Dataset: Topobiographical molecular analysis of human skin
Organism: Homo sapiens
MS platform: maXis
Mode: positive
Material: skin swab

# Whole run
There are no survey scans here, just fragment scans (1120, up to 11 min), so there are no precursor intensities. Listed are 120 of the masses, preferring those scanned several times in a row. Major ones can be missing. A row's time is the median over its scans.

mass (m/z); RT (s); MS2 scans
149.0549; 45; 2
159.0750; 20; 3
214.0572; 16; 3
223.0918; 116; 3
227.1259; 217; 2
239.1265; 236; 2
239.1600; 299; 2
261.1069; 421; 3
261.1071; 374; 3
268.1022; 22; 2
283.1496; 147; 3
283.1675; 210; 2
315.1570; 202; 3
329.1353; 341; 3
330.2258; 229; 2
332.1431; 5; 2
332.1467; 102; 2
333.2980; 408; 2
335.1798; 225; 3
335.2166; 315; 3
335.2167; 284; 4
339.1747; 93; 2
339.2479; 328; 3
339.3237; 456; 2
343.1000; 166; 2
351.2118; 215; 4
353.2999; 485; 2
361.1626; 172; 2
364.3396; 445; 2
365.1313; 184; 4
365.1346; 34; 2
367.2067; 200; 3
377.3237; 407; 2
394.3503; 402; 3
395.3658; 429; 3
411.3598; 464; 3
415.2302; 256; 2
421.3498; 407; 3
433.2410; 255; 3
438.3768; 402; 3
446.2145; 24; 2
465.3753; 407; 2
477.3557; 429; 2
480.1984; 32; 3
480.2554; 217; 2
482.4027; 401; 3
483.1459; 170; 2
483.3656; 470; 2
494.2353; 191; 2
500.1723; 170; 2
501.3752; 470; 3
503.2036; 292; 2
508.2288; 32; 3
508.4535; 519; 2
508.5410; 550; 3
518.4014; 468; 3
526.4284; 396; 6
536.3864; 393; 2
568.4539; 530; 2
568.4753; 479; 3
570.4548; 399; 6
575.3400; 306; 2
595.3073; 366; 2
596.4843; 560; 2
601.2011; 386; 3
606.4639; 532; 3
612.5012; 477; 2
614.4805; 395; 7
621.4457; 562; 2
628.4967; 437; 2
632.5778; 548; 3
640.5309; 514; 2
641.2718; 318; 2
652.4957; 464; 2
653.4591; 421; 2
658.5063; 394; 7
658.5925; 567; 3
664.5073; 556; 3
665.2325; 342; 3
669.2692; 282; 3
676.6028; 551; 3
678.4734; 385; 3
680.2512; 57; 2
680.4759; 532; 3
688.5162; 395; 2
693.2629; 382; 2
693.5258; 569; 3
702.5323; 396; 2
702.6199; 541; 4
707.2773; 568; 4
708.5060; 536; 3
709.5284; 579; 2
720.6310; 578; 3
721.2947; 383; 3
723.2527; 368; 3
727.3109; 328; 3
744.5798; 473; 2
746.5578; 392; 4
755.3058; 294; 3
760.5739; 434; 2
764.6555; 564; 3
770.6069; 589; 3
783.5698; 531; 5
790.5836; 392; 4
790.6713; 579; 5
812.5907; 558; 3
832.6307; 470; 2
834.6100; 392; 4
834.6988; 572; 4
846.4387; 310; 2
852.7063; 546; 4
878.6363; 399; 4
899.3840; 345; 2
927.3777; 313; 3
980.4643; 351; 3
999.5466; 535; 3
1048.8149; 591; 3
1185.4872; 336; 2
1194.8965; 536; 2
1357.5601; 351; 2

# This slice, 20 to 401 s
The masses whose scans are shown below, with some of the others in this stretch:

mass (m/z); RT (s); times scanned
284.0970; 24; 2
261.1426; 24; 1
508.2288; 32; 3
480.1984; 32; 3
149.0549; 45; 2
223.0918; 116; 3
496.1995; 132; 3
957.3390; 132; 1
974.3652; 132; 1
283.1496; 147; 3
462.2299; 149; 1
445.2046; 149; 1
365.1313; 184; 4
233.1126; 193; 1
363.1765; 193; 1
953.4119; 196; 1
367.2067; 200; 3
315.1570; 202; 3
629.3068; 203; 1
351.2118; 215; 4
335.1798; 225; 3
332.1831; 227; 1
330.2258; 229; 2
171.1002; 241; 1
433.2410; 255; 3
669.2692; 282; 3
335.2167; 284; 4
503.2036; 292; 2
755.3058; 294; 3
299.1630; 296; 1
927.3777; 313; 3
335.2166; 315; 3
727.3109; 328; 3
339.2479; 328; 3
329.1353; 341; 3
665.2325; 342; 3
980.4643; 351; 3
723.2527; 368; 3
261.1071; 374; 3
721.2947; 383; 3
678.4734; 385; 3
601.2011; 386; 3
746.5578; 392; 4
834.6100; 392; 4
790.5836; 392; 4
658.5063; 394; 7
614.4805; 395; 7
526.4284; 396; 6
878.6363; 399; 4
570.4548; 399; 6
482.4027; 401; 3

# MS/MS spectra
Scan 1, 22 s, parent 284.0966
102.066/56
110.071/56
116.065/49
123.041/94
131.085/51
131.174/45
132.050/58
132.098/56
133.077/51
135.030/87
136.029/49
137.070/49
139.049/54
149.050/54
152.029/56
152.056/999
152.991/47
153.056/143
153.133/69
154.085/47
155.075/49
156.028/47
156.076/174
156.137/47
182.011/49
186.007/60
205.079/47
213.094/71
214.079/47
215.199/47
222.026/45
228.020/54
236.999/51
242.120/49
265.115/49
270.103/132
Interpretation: Likely formula C10H13N5O5 ([M+H]+, ion C10H14N5O5+). Confidence 0.73.
Fragment ions: 102.066 = C3H8N3O+ (C7H6N2O4 lost); 110.071 = C5H8N3+ (C5H6N2O5 lost); 123.041 = C2H7N2O4+ (C8H7N3O lost); 137.070 = C7H9N2O+ (C3H5N3O4 lost); 139.049 = C6H7N2O2+ (C4H7N3O3 lost); 152.056 = C5H6N5O+ (C5H8O4 lost); 154.085 = C8H12NO2+ (C2H2N4O3 lost); 156.076 = C6H10N3O2+ (C4H4N2O3 lost); 214.079 = C8H12N3O4+ (C2H2N2O lost); 222.026 = C7H4N5O4+

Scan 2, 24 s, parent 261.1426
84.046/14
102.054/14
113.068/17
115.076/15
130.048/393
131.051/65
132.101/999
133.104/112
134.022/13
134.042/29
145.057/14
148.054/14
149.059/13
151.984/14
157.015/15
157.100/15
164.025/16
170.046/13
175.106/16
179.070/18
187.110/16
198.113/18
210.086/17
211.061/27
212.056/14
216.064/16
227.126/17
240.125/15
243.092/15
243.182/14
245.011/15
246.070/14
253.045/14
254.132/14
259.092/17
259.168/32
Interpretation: Likely formula C11H20N2O5 ([M+H]+, ion C11H21N2O5+). Confidence 0.80.
Chance of each structure for C11H20N2O5 [M+H]+: 2-[[(4S)-4-amino-4-carboxybutanoyl]amino]hexanoic acid, CCCCC(NC(=O)CCC(N)C(=O)O)C(=O)O: 21%; gamma-Glu-Ile, CCC(C)C(NC(=O)CCC(N)C(=O)O)C(=O)O: 16%; gamma-Glutamylleucine, CC(C)CC(NC(=O)CCC(N)C(=O)O)C(=O)O: 7%; other: 56%
Fragment ions: 130.048 = C5H8NO3+ (C6H13NO2 lost); 132.101 = C6H14NO2+ (C5H7NO3 lost)

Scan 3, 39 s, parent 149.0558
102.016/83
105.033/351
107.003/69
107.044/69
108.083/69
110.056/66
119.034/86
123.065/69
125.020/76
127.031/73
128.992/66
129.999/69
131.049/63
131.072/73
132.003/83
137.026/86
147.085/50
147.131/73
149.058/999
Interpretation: Tentative composition C7H10NaO2+. This scan alone may not settle the call.

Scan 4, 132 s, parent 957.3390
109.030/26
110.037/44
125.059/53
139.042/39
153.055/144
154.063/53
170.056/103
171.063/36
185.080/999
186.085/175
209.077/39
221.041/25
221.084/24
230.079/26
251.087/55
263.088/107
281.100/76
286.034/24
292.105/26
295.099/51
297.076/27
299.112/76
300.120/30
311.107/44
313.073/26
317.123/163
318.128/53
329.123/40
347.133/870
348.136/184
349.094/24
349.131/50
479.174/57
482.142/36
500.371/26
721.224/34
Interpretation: Likely formula C20H30O13 ([2M+H]+, ion C40H61O26+). This ion alone may not settle the call. Confidence 0.76.
Fragment ions: 125.059 = C7H9O2+; 153.055 = C8H9O3+; 185.080 = C9H13O4+; 251.087 = C20H11+; 263.088 = C14H15O5+; 281.100 = C14H17O6+; 295.099 = C11H19O9+; 299.112 = C14H19O7+; 311.107 = C22H15O2+; 317.123 = C14H21O8+; 347.133 = C15H23O9+; 349.131 = C11H25O12+

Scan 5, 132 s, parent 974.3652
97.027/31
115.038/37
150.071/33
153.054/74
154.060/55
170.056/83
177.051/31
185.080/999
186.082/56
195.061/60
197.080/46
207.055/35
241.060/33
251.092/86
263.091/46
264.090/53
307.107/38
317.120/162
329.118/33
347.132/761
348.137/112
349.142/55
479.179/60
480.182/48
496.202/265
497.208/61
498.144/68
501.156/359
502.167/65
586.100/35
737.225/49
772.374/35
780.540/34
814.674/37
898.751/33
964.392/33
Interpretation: Appears at about the same time as scan 4, and together they fit one molecule, C20H30O13, as [2M+H]+ there and [2M+NH4]+ here. So this ion is probably C40H64NO26+.
Fragment ions: 153.054 = C8H9O3+; 185.080 = C9H13O4+; 197.080 = C10H13O4+; 251.092 = C13H15O5+; 263.091 = C14H15O5+; 317.120 = C14H21O8+; 347.132 = C15H23O9+; 737.225 = C27H45O23+

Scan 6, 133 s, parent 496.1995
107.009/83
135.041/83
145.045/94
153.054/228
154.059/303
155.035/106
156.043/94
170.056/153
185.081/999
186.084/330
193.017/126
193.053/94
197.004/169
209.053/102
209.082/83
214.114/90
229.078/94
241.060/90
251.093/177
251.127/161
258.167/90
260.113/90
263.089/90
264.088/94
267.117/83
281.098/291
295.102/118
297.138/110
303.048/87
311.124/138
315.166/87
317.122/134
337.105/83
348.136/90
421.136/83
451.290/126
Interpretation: Elutes with scan 4, and together they fit one molecule, C20H30O13, as [2M+H]+ there and [M+NH4]+ here. Tentatively Kelampayoside A, COc1cc(OC2OC(COC3OCC(O)(CO)C3O)C(O)C(O)C2O)cc(OC)c1OC or a related isomer (C20H30O13, [M+NH4]+). Confidence 0.58.
Fragment ions: 153.054 = C8H9O3+; 155.035 = C7H7O4+; 156.043 = C10H6NO+; 185.081 = C9H13O4+; 251.127 = C14H19O4+; 258.167 = C13H24NO4+; 260.113 = C11H18NO6+; 263.089 = C14H15O5+; 264.088 = C13H14NO5+; 295.102 = C11H19O9+; 317.122 = C14H21O8+ (C6H13NO5 lost)

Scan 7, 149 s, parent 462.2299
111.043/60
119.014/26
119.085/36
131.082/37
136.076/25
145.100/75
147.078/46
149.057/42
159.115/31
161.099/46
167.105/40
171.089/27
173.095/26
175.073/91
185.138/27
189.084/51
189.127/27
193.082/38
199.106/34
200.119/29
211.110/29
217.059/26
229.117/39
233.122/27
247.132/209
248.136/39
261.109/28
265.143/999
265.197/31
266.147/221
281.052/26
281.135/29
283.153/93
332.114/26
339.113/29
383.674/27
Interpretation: Tentatively dihydrophaseic acid 4-O-glucoside, CC(C=CC1(O)C2(C)COC1(C)CC(OC1OC(CO)C(O)C(O)C1O)C2)=CC(=O)O or a related isomer (C21H32O10, [M+NH4]+). Confidence 0.62.
Chance of each structure for C21H32O10 [M+NH4]+: dihydrophaseic acid 4-O-glucoside, CC(C=CC1(O)C2(C)COC1(C)CC(OC1OC(CO)C(O)C(O)C1O)C2)=CC(=O)O: 40%; CC1C2(OC3OC(CO)C(O)C(O)C3O)CC34CC(=O)OC3(CC(O)C4C)C1(C)CO2: 11%; other: 49%
Fragment ions: 111.043 = C6H7O2+; 145.100 = C11H13+; 149.057 = C9H9O2+; 167.105 = C10H15O2+; 175.073 = C11H11O2+; 247.132 = C15H19O3+; 265.143 = C15H21O4+ (C6H15NO6 lost); 283.153 = C15H23O5+ (C6H13NO5 lost)

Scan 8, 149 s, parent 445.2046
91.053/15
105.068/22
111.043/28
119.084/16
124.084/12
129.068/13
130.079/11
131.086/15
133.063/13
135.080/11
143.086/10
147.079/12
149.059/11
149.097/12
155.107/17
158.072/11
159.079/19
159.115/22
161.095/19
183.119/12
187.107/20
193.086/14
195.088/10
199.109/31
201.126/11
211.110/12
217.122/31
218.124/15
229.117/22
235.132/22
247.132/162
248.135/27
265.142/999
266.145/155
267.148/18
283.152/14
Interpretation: Elutes with scan 7, and the two masses fit one molecule, C21H32O10, as [M+NH4]+ there and [M+H]+ here. Tentatively dihydrophaseic acid 4-O-glucoside, CC(C=CC1(O)C2(C)COC1(C)CC(OC1OC(CO)C(O)C(O)C1O)C2)=CC(=O)O or a related isomer (C21H32O10, [M+H]+). Confidence 0.70. Class: Prenol lipids.
Fragment ions: 247.132 = C15H19O3+ (C6H14O7 lost); 265.142 = C15H21O4+ (C6H12O6 lost)

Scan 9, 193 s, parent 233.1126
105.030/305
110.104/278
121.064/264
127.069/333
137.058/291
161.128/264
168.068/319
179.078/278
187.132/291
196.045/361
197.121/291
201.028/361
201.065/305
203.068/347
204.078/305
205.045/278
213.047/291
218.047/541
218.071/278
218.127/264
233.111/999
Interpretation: The ion is C12H18NaO3+. This ion alone may not settle the call.

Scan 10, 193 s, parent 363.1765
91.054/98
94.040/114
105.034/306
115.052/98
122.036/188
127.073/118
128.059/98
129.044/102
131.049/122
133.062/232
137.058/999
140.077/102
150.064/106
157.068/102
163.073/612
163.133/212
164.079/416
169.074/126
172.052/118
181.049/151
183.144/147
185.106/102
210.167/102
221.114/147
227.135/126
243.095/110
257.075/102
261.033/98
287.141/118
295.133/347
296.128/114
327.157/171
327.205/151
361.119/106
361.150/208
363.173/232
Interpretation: Tentative composition C20H27O6+. Confidence 0.67.
Fragment ions: 91.054 = C7H7+; 105.034 = C7H5O+; 115.052 = C9H7+; 127.073 = C7H11O2+; 131.049 = C9H7O+; 133.062 = C9H9O+; 137.058 = C8H9O2+; 163.073 = C10H11O2+; 163.133 = C8H19O3+; 181.049 = C9H9O4+ (C11H18O2 lost); 221.114 = C13H17O3+ (C7H10O3 lost); 295.133 = C19H19O3+; 327.157 = C20H23O4+ (2 H2O lost)

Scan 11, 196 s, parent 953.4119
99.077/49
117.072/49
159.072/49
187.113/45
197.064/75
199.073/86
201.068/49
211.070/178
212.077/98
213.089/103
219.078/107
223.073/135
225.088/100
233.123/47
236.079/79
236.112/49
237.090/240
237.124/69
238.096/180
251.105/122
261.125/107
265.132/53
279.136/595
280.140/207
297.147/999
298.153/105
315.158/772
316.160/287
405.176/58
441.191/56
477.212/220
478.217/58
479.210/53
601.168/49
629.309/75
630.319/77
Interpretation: Tentative composition C50H65O18+. Confidence 0.88.
Chance of each structure for C25H32O9 [2M+H]+: OCC1OC(OC2CCc3ccc(O)c(c3)-c3cc(ccc3O)CCC(O)C2)C(O)C(O)C1O: 24%; other: 76%
Fragment ions: 197.064 = C6H13O7+; 199.073 = C13H11O2+; 201.068 = C16H9+; 213.089 = C14H13O2+; 219.078 = C16H11O+; 223.073 = C15H11O2+; 225.088 = C15H13O2+; 237.090 = C16H13O2+; 237.124 = C17H17O+; 251.105 = C17H15O2+; 261.125 = C19H17O+; 279.136 = C19H19O2+; 297.147 = C19H21O3+; 315.158 = C19H23O4+; 405.176 = C18H29O10+; 479.210 = C21H35O12+; 629.309 = C38H45O8+

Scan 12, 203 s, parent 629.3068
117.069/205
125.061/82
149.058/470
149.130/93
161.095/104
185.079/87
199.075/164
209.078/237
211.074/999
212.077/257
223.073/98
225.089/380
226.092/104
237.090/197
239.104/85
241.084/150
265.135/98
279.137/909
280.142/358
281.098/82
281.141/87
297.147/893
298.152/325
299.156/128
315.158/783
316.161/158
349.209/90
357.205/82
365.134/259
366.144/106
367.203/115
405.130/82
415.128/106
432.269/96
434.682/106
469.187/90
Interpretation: Tentative composition C38H45O8+. This scan alone may not settle the call. Confidence 0.82.
Fragment ions: 117.069 = C9H9+; 149.058 = C9H9O2+; 149.130 = C11H17+; 161.095 = C11H13O+; 185.079 = C9H13O4+; 199.075 = C13H11O2+; 209.078 = C11H13O4+; 211.074 = C14H11O2+; 223.073 = C15H11O2+; 225.089 = C15H13O2+; 237.090 = C16H13O2+; 239.104 = C16H15O2+; 241.084 = C15H13O3+; 279.137 = C19H19O2+; 297.147 = C19H21O3+; 315.158 = C19H23O4+; 357.205 = C22H29O4+; 365.134 = C22H21O5+; 367.203 = C27H27O+; 405.130 = C24H21O6+; 469.187 = C26H29O8+ (C12H16 lost)

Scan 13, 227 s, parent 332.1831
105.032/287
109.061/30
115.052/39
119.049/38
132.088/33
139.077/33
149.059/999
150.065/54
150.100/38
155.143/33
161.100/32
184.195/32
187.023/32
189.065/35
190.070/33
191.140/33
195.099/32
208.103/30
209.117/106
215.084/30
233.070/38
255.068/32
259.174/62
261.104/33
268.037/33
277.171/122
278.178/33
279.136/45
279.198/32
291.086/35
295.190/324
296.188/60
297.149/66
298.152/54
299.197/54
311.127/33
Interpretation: Tentative composition C19H26NO4+. This scan alone may not settle the call. Confidence 0.76.
Fragment ions: 105.032 = C7H5O+; 149.059 = C9H9O2+ (C10H17NO2 lost); 209.117 = C12H17O3+ (C7H9NO lost); 279.136 = C19H19O2+ (2 H2O + NH3 lost); 297.149 = C19H21O3+ (H2O + NH3 lost)

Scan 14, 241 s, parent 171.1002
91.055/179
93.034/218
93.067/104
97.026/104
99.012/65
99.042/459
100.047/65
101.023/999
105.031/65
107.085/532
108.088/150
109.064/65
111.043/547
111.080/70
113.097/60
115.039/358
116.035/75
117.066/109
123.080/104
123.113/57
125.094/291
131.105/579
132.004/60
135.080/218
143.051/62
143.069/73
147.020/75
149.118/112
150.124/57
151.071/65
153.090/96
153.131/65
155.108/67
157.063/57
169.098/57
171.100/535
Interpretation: Tentative composition C9H15O3+. Confidence 0.61.
Fragment ions: 91.055 = C7H7+; 93.034 = C6H5O+; 97.026 = C5H5O2+ (C4H10O lost); 99.042 = C5H7O2+ (C4H8O lost); 101.023 = C4H5O3+ (C5H10 lost); 107.085 = C8H11+ (CH2O2 + H2O lost); 109.064 = C7H9O+ (C2H6O2 lost); 111.043 = C6H7O2+ (C3H8O lost); 111.080 = C7H11O+ (C2H4O2 lost); 113.097 = C7H13O+ (C2H2O2 lost); 115.039 = C5H7O3+ (C4H8 lost); 123.080 = C8H11O+ (CH4O2 lost); 125.094 = C8H13O+ (CH2O2 lost); 135.080 = C9H11O+ (2 H2O lost); 143.069 = C7H11O3+ (C2H4 lost); 153.090 = C9H13O2+ (H2O lost)

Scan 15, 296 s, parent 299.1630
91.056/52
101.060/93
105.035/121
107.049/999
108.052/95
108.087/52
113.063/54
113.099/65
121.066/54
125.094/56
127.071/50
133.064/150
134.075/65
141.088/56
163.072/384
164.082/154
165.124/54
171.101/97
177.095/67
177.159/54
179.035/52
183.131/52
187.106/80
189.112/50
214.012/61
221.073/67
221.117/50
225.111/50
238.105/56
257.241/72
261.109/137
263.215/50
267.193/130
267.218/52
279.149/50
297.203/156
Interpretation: Tentative composition C19H23O3+. Confidence 0.86.
Fragment ions: 101.060 = C5H9O2+ (C14H14O lost); 107.049 = C7H7O+ (C12H16O2 lost); 121.066 = C8H9O+ (C11H14O2 lost); 125.094 = C8H13O+ (C11H10O2 lost); 133.064 = C9H9O+ (C10H14O2 lost); 171.101 = C9H15O3+ (C10H8 lost); 221.117 = C13H17O3+ (C6H6 lost)

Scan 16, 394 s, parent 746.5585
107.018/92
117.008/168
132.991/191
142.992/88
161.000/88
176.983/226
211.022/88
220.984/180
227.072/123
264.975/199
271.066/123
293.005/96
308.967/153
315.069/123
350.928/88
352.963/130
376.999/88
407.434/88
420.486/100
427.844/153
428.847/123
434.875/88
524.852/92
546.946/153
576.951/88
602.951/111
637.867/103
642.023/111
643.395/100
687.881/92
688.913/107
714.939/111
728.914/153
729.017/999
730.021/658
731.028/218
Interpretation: Tentative composition C37H80NO13+. This scan alone may not settle the call.

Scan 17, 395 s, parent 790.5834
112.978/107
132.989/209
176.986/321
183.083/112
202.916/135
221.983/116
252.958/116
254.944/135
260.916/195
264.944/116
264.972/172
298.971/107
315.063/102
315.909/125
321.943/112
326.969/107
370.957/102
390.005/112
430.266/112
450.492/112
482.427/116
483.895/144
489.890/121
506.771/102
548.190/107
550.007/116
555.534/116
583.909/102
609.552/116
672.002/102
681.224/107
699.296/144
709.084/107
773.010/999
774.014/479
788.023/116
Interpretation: Tentative composition C39H84NO14+. This scan alone may not settle the call.

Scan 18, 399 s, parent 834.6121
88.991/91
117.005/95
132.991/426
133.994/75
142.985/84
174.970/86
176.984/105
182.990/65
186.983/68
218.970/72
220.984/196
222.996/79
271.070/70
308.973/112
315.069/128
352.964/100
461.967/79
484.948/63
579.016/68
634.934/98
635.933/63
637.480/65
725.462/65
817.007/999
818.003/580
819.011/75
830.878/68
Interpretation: Tentative composition C41H88NO15+. This scan alone may not settle the call.

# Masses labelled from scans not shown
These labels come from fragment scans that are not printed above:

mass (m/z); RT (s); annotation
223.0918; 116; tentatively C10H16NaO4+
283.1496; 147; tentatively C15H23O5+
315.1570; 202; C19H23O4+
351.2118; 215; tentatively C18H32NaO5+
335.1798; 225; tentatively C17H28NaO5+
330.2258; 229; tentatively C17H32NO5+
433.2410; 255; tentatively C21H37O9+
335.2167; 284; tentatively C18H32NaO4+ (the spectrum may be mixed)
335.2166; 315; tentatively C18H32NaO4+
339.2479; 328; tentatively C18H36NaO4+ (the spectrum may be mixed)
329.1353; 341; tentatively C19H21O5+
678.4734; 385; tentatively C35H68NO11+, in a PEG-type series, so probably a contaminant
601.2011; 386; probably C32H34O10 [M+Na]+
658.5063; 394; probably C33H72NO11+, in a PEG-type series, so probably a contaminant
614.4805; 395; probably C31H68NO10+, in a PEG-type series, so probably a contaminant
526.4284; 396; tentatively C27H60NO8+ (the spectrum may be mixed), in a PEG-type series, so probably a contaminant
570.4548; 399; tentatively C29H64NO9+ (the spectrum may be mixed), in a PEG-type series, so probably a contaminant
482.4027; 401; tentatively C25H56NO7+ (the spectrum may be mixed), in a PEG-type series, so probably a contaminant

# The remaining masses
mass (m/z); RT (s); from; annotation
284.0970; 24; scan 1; probably C10H13N5O5 [M+H]+
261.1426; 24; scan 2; probably C11H20N2O5 [M+H]+
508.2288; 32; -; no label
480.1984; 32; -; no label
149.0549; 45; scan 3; tentatively C7H10NaO2+
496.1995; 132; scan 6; tentatively Kelampayoside A or an isomer, C20H30O13 [M+NH4]+
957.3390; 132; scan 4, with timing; probably [2M+H]+ of the molecule that gives 496.1995 (tentatively Kelampayoside A or an isomer)
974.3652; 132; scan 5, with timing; probably [2M+NH4]+ of the molecule that gives 496.1995 (tentatively Kelampayoside A or an isomer)
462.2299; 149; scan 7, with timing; probably [M+NH4]+ of the molecule that gives 445.2046 (tentatively dihydrophaseic acid 4-O-glucoside or an isomer)
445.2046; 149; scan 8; tentatively dihydrophaseic acid 4-O-glucoside or an isomer, C21H32O10 [M+H]+
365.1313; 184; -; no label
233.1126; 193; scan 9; probably C12H18NaO3+
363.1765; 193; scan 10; tentatively C20H27O6+
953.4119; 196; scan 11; tentatively C50H65O18+
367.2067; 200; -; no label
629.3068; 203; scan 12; tentatively C38H45O8+
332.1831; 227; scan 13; tentatively C19H26NO4+
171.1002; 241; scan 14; tentatively C9H15O3+
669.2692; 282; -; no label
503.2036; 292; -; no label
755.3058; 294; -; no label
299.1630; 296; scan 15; tentatively C19H23O3+
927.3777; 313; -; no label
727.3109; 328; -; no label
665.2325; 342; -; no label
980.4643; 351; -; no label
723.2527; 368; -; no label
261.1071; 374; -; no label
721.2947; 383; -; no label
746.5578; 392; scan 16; tentatively C37H80NO13+, in a PEG-type series, so probably a contaminant
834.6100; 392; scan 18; tentatively C41H88NO15+, in a PEG-type series, so probably a contaminant
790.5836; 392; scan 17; tentatively C39H84NO14+, in a PEG-type series, so probably a contaminant
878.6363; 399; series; probably an ethoxylated polymer, one of a series with steps of C2H4O

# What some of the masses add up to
- At 132 s, 3 masses probably come from one molecule, tentatively Kelampayoside A or an isomer (C20H30O13): 496.1995 [M+NH4]+, 957.3390 [2M+H]+ and 974.3652 [2M+NH4]+.
- At 149 s, 2 masses probably come from one molecule, tentatively dihydrophaseic acid 4-O-glucoside or an isomer (C21H32O10): 445.2046 [M+H]+ and 462.2299 [M+NH4]+.